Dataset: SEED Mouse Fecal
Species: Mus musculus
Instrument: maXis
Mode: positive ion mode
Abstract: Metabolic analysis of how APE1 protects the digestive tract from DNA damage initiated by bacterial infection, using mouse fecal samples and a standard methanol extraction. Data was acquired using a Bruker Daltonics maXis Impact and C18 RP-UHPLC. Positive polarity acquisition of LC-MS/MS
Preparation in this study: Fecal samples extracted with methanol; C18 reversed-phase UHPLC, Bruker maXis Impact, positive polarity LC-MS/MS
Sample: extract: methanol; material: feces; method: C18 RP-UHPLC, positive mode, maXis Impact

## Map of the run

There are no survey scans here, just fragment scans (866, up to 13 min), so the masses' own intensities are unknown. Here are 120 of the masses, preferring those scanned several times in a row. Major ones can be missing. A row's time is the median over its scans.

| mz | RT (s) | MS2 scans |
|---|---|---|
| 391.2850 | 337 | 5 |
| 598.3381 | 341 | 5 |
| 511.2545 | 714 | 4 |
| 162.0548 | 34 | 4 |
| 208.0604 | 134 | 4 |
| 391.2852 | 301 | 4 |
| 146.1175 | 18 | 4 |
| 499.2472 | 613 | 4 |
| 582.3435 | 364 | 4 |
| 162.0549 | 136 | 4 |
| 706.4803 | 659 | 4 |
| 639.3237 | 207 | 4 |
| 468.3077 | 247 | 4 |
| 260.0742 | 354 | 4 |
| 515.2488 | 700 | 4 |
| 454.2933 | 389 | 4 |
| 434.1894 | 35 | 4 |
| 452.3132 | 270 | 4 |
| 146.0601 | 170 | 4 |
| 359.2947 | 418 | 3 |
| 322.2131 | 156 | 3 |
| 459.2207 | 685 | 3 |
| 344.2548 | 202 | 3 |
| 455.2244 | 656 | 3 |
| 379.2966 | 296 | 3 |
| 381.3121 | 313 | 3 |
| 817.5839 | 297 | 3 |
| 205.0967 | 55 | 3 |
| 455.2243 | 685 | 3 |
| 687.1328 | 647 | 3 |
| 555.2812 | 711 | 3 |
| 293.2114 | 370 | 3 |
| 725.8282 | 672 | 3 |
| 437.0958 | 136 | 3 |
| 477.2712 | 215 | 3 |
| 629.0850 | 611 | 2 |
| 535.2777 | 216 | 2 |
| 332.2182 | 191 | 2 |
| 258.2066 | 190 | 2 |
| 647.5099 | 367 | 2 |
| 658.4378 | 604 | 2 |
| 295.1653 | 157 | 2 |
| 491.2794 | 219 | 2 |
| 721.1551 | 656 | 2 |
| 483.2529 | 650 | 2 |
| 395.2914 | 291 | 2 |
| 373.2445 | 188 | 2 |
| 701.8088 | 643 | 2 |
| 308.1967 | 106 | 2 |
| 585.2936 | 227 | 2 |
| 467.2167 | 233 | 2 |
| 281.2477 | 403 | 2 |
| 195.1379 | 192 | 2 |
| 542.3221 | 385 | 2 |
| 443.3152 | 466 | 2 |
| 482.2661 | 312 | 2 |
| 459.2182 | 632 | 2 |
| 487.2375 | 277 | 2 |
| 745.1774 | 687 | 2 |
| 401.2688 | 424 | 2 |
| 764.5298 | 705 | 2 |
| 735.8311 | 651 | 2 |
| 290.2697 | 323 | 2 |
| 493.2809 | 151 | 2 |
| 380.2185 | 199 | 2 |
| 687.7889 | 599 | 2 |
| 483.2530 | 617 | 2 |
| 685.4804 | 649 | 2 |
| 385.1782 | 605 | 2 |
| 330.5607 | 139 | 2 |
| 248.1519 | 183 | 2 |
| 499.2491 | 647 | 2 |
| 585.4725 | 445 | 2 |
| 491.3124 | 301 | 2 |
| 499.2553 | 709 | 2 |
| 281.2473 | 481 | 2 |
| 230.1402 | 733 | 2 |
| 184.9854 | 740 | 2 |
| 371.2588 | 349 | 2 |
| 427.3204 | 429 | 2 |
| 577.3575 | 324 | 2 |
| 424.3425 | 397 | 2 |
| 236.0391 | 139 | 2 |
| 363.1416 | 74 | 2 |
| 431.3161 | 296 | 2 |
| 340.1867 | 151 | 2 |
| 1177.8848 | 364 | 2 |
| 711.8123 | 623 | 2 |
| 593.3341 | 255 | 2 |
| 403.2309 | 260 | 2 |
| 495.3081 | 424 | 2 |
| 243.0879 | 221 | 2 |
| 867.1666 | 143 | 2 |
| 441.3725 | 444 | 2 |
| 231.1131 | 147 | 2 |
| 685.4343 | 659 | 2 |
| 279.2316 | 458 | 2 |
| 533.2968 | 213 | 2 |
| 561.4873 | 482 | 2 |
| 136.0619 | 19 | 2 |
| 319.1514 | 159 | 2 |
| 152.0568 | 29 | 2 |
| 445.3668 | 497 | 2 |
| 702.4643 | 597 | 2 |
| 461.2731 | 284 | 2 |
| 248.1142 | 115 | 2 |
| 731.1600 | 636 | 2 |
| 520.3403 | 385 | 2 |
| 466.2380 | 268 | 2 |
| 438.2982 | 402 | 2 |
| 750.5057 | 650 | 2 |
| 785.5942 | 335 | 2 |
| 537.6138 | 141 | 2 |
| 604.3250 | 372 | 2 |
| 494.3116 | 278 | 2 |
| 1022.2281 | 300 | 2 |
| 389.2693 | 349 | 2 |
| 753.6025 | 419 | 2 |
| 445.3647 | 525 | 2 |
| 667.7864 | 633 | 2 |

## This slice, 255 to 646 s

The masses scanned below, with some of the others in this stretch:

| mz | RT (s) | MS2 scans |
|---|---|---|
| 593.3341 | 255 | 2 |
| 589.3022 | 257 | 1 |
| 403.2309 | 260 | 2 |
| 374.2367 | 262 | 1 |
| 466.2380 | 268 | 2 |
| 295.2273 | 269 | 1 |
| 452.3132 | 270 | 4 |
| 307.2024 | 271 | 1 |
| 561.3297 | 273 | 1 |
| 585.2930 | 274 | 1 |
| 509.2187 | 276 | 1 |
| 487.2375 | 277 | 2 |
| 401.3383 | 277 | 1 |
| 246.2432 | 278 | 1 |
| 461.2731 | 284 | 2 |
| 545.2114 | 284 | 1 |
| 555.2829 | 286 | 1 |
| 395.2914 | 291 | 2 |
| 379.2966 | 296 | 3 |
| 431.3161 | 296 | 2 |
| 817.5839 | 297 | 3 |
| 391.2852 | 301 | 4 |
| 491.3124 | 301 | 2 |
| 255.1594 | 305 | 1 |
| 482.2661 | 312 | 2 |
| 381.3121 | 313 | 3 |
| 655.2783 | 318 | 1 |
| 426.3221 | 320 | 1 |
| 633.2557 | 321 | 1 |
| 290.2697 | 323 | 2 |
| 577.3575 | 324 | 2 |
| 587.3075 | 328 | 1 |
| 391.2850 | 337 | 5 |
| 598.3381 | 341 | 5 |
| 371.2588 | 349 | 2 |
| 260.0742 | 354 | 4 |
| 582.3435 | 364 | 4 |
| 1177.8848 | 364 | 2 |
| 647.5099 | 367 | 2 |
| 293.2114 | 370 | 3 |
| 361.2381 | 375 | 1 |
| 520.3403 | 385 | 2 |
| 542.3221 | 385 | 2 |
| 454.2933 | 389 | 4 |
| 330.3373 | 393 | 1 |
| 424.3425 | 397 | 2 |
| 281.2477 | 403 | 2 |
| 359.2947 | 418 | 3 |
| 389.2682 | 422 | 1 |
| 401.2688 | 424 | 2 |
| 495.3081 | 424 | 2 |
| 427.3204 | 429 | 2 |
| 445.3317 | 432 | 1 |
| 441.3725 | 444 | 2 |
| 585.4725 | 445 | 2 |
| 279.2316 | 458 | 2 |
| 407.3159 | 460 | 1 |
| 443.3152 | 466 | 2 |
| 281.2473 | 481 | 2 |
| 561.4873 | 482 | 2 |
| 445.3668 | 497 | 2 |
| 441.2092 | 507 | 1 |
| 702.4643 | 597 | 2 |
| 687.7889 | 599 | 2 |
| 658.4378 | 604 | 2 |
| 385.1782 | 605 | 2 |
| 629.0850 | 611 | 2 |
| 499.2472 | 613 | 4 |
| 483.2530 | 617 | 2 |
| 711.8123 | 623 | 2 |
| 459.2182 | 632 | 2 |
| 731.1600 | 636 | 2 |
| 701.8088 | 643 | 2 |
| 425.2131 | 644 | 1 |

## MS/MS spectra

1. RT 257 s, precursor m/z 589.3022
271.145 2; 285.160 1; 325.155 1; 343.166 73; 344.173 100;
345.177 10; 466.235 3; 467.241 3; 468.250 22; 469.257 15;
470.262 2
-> Tentatively C=CC1=C(C)C(CC2=NC(=Cc3[nH]c(CC4NC(=O)C(C)=C4CC)c(C)c3CCC(=O)O)C(CCC(=O)O)=C2C)NC1=O (C33H40N4O6, [M+H]+).
Candidates for C33H40N4O6 [M+H]+, with the chance of each: C=CC1=C(C)C(CC2=NC(=Cc3[nH]c(CC4NC(=O)C(C)=C4CC)c(C)c3CCC(=O)O)C(CCC(=O)O)=C2C)NC1=O 55%; something else 45%

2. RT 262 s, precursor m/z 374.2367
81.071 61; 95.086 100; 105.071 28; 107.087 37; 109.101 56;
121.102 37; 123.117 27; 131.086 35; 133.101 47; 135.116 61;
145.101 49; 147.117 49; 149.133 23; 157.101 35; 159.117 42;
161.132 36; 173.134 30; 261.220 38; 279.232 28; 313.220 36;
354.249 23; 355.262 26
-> By mass alone: 147.117 C11H15+, 145.101 C11H13+, 133.101 C10H13+, 109.101 C8H13+, 95.086 C7H11+. No confident formula. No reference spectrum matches.

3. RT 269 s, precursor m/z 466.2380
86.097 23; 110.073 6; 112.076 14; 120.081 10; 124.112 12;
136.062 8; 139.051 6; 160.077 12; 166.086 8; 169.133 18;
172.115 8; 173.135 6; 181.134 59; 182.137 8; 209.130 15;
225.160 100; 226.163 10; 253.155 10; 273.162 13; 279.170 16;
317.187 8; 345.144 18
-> Ion C23H36N3O5S+, likely [M+H]+ of C23H35N3O5S; structure open.

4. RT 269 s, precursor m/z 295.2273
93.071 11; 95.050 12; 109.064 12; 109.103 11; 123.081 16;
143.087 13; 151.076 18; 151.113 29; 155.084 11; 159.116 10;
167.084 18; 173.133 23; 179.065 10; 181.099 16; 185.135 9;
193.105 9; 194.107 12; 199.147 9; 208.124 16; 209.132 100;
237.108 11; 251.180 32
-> Ion formula C18H31O3+; adduct and structure open. This scan alone may not settle the call. Some main peaks are unassigned, so the spectrum may be mixed.

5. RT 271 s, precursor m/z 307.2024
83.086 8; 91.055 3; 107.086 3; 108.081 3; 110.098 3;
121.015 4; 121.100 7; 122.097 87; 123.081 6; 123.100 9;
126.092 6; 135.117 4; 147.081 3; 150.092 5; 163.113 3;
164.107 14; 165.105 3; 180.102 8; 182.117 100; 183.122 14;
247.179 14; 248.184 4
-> Ion formula probably C17H27N2O3+.

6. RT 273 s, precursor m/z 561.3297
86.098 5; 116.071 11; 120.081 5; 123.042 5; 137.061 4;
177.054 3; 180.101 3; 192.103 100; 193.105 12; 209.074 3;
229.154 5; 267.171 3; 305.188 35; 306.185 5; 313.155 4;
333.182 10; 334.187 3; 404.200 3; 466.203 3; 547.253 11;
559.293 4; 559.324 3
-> Ion formula probably C29H45N4O7+.

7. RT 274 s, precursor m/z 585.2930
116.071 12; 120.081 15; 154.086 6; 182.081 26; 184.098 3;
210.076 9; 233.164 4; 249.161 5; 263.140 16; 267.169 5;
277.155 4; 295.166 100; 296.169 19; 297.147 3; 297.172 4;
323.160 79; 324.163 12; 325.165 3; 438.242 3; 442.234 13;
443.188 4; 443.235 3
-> Ion C30H41N4O8+, likely [M+H]+ of C30H40N4O8; structure open.

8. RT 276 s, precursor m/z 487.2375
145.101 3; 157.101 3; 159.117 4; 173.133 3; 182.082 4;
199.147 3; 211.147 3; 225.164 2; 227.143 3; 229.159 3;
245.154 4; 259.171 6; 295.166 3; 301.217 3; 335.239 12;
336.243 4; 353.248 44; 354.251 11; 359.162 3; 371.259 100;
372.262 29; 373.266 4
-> Ion formula probably C24H39O8S+. This scan alone may not settle the call.

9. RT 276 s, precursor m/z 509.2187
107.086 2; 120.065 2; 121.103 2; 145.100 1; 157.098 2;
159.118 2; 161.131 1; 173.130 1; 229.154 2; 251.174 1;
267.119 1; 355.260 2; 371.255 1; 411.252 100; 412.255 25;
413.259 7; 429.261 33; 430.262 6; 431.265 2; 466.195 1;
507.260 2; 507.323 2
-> Losses from the precursor: SO3 to 429.261. Ion formula probably C24H38NaO8S+. Another ion of the same compound would help confirm this.

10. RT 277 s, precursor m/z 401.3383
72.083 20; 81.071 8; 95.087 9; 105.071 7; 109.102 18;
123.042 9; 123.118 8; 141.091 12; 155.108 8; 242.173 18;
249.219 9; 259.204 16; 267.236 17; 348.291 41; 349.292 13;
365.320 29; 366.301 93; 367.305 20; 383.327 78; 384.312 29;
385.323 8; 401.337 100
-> Losses from the precursor: NH3 to 384.312, H2O to 383.327, H2O + NH3 to 366.301. Ion C22H45N2O4+, likely [M+H]+ of C22H44N2O4; structure open. This scan alone may not settle the call.

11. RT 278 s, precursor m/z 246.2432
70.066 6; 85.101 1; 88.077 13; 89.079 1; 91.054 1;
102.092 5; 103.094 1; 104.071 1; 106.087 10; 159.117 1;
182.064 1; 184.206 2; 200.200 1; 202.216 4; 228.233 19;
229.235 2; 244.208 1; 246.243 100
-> Losses from the precursor: H2O to 228.233. Ion formula C14H32NO2+; adduct and structure open. This scan alone may not settle the call.

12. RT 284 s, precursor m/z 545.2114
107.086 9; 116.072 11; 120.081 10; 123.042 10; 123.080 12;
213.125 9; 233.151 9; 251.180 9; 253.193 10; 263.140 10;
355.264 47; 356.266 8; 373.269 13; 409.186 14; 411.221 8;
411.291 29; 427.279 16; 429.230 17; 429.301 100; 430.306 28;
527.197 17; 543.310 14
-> By mass alone: 120.081 C8H10N+, 107.086 C8H11+. No confident formula. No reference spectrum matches.

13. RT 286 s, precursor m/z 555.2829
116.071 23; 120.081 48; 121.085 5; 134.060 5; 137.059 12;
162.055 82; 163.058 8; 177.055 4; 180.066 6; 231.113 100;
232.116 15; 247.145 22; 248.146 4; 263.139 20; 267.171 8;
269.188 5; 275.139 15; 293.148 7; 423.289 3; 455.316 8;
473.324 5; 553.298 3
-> Ion C29H39N4O7+, likely [M+H]+ of C29H38N4O7; structure open.
Candidates for C29H38N4O7 [M+H]+, with the chance of each: CC(C)CC(N)C(=O)NC(C(=O)NC(Cc1ccccc1)C(=O)N1CCCC1C(=O)O)C(O)c1ccc(O)cc1 (in silico) 14%; CC(C)CC(NC(=O)C(N)C(O)c1ccc(O)cc1)C(=O)NC(Cc1ccccc1)C(=O)N1CCCC1C(=O)O (in silico) 3%; something else 83%

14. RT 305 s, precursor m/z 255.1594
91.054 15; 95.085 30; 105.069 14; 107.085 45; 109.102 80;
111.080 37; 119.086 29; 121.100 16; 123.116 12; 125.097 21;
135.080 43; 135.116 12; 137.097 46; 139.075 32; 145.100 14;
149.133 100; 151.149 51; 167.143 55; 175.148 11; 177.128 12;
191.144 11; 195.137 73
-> Losses from the precursor: C2H4O2 to 195.137, CH2O2 + H2O to 191.144, C6H10O4 to 109.102. Ion C14H23O4+, likely [M+H]+ of C14H22O4; structure open.

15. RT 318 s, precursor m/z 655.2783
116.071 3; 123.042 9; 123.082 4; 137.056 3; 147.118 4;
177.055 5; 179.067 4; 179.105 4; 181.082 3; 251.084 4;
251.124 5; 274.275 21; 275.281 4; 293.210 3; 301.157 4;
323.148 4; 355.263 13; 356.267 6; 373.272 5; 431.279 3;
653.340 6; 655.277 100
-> By mass alone: 116.071 C5H10NO2+. No confident formula. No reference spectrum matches.

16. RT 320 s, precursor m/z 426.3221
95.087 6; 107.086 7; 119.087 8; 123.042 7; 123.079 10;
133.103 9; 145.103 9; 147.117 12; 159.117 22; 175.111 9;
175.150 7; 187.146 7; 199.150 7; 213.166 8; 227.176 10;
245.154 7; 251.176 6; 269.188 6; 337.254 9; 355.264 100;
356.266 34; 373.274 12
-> Likely cholic acid, CC(CCC(=O)O)C1CCC2C3C(O)CC4CC(O)CCC4(C)C3CC(O)C12C or a close isomer (C24H40O5, [M+NH4]+). This scan alone may not settle the call.
Candidates for C24H40O5 [M+NH4]+, with the chance of each: cholic acid, CC(CCC(=O)O)C1CCC2C3C(O)CC4CC(O)CCC4(C)C3CC(O)C12C 23%; avicholic acid, CC(CCC(=O)O)C1C(O)CC2C3C(O)CC4CC(O)CCC4(C)C3CCC21C 9%; 1beta,3alpha,7alpha-Trihydroxy-5beta-cholan-24-oic Acid, CC(CCC(=O)O)C1CCC2C3C(O)CC4CC(O)CC(O)C4(C)C3CCC12C 6%; CC(CCC(=O)O)C1CC(O)C2C3CCC4CC(O)CCC4(C)C3C(O)CC12C 4%; CC(CCC(=O)O)C1CCC2C3C(O)CC4CC(O)CCC4(C)C3C(O)CC12C 4%; something else 54%

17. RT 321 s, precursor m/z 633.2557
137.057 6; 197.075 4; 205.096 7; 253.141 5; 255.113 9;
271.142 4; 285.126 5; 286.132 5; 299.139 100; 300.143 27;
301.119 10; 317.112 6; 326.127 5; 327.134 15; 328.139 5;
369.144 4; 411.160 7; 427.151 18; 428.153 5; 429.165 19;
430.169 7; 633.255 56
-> Ion formula probably C33H37N4O9+.

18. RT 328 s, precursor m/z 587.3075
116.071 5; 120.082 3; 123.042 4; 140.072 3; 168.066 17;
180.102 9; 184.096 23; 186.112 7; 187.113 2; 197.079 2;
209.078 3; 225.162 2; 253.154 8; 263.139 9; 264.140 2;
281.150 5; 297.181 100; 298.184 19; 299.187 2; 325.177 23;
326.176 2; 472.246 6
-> By mass alone: 168.066 C8H10NO3+, 116.071 C5H10NO2+. No confident formula. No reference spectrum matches.

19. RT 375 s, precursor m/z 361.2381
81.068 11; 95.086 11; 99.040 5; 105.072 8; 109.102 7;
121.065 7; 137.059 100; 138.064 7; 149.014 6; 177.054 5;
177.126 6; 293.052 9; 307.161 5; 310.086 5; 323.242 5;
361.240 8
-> Ion formula C22H33O4+; adduct and structure open. This scan alone may not settle the call.

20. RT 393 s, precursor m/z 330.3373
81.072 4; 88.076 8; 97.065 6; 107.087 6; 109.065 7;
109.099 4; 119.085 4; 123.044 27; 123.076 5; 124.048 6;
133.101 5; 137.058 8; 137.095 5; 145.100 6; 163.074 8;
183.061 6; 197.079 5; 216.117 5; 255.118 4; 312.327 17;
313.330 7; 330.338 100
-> Losses from the precursor: H2O to 312.327. Ion formula probably C20H44NO2+.

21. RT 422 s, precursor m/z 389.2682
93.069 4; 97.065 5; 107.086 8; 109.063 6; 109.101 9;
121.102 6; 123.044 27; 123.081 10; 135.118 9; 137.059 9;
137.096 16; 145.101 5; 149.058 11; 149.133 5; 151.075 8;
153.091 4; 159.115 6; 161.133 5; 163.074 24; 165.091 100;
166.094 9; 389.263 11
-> Ion formula probably C24H37O4+.

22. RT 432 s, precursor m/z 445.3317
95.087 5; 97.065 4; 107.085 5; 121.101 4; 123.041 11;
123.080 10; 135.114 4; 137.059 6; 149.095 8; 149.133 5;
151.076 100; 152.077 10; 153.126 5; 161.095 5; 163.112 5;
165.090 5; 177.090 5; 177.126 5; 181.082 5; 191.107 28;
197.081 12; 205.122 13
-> Ion C28H45O4+, likely [M+H]+ of C28H44O4; structure open.

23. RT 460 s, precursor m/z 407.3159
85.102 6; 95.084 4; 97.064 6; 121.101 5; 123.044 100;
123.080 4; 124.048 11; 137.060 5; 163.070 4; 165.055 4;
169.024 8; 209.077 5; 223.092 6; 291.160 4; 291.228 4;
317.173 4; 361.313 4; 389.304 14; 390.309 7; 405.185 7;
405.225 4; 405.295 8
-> Ion C25H43O4+, likely [M+H]+ of C25H42O4; structure open.

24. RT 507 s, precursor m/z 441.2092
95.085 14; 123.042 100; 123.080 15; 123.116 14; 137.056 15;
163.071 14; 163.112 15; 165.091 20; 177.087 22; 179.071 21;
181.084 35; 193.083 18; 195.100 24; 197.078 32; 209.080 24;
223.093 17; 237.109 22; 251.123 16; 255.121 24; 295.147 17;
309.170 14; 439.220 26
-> Ion C20H34NaO9+, likely [M+Na]+ of C20H34O9; structure open. This scan alone may not settle the call.

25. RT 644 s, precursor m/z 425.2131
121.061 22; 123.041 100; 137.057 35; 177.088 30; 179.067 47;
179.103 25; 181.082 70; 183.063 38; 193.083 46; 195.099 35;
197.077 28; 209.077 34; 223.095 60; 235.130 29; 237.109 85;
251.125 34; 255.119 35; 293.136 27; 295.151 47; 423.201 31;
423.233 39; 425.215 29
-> Ion C20H34NaO8+, likely [M+Na]+ of C20H34O8; structure open. This scan alone may not settle the call.

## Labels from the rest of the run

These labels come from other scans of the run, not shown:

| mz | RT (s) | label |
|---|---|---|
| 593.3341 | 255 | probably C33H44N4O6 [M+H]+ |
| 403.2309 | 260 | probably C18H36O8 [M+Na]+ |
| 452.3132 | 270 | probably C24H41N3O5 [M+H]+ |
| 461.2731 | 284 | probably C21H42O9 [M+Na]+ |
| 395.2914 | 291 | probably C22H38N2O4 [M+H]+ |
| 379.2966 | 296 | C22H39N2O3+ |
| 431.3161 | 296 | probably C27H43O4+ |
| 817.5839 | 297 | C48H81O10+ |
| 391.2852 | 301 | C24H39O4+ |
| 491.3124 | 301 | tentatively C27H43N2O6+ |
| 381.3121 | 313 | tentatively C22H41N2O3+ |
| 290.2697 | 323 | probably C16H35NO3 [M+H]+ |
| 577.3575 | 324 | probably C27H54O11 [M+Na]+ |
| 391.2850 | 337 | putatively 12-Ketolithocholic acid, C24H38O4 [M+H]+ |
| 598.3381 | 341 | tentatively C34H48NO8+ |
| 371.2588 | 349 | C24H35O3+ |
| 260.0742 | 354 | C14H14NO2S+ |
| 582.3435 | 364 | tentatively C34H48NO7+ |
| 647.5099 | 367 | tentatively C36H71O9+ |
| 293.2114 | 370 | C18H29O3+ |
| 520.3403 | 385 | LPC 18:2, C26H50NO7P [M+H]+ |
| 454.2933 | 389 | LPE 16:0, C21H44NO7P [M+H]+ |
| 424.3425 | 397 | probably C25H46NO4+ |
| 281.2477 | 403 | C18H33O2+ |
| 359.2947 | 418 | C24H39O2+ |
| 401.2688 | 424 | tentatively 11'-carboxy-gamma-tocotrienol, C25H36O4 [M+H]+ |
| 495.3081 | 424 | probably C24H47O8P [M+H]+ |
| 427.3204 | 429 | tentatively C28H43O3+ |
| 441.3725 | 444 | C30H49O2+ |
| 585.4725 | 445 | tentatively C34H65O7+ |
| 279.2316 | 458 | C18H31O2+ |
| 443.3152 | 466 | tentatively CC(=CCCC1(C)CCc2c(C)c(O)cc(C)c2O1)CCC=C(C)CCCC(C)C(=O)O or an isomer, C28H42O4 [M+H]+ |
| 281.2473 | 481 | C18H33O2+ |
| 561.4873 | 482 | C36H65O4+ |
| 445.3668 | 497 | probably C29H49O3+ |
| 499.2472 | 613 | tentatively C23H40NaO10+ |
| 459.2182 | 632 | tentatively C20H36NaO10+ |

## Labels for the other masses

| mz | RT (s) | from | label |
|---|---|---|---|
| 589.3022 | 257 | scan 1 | tentatively C=CC1=C(C)C(CC2=NC(=Cc3[nH]c(CC4NC(=O)C(C)=C4CC)c(C)c3CCC(=O)O)C(CCC(=O)O)=C2C)NC1=O, C33H40N4O6 [M+H]+ |
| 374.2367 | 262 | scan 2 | unassigned |
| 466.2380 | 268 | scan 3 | probably C23H35N3O5S [M+H]+ |
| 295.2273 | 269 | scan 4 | probably C18H31O3+ (the spectrum may be mixed) |
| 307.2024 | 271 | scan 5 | tentatively C17H27N2O3+ |
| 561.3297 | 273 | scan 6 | tentatively C29H45N4O7+ |
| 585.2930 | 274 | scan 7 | probably C30H40N4O8 [M+H]+ |
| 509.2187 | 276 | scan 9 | tentatively C24H38NaO8S+ |
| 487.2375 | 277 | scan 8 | tentatively C24H39O8S+ |
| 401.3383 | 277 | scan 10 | probably C22H44N2O4 [M+H]+ |
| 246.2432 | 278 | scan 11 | probably C14H32NO2+ |
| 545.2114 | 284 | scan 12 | unassigned |
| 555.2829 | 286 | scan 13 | probably C29H38N4O7 [M+H]+ |
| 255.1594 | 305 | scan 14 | probably C14H22O4 [M+H]+ |
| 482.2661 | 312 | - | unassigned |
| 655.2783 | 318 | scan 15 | unassigned |
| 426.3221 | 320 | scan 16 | likely cholic acid or an isomer, C24H40O5 [M+NH4]+ |
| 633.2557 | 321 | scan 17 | tentatively C33H37N4O9+ |
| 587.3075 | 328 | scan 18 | unassigned |
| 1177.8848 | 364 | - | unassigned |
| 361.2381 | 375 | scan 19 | probably C22H33O4+ |
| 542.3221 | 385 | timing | probably [M+Na]+ of the molecule that gives 520.3403 (LPC 18:2) |
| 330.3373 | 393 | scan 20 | tentatively C20H44NO2+ |
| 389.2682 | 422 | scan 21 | tentatively C24H37O4+ |
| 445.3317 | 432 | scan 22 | probably C28H44O4 [M+H]+ |
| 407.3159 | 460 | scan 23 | probably C25H42O4 [M+H]+ |
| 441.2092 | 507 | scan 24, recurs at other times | probably C20H34O9 [M+Na]+ (perhaps background, or a peak's tail) |
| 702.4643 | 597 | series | likely an ethoxylated polymer, one of a series 44.026 Da apart in neutral mass |
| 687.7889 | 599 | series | likely an ethoxylated polymer, one of a series 44.026 Da apart in neutral mass |
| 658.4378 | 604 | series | likely an ethoxylated polymer, one of a series 44.026 Da apart in neutral mass |
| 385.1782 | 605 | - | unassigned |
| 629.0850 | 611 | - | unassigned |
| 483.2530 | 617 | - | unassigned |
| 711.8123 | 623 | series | likely an ethoxylated polymer, one of a series 44.026 Da apart in neutral mass |
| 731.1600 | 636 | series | likely an ethoxylated polymer, one of a series 44.026 Da apart in neutral mass |
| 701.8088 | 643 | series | likely an ethoxylated polymer, one of a series 44.026 Da apart in neutral mass |
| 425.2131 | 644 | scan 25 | probably C20H34O8 [M+Na]+ |

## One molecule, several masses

- At 385 s, 2 masses probably come from one molecule, LPC 18:2 (C26H50NO7P): 520.3403 [M+H]+ and 542.3221 [M+Na]+.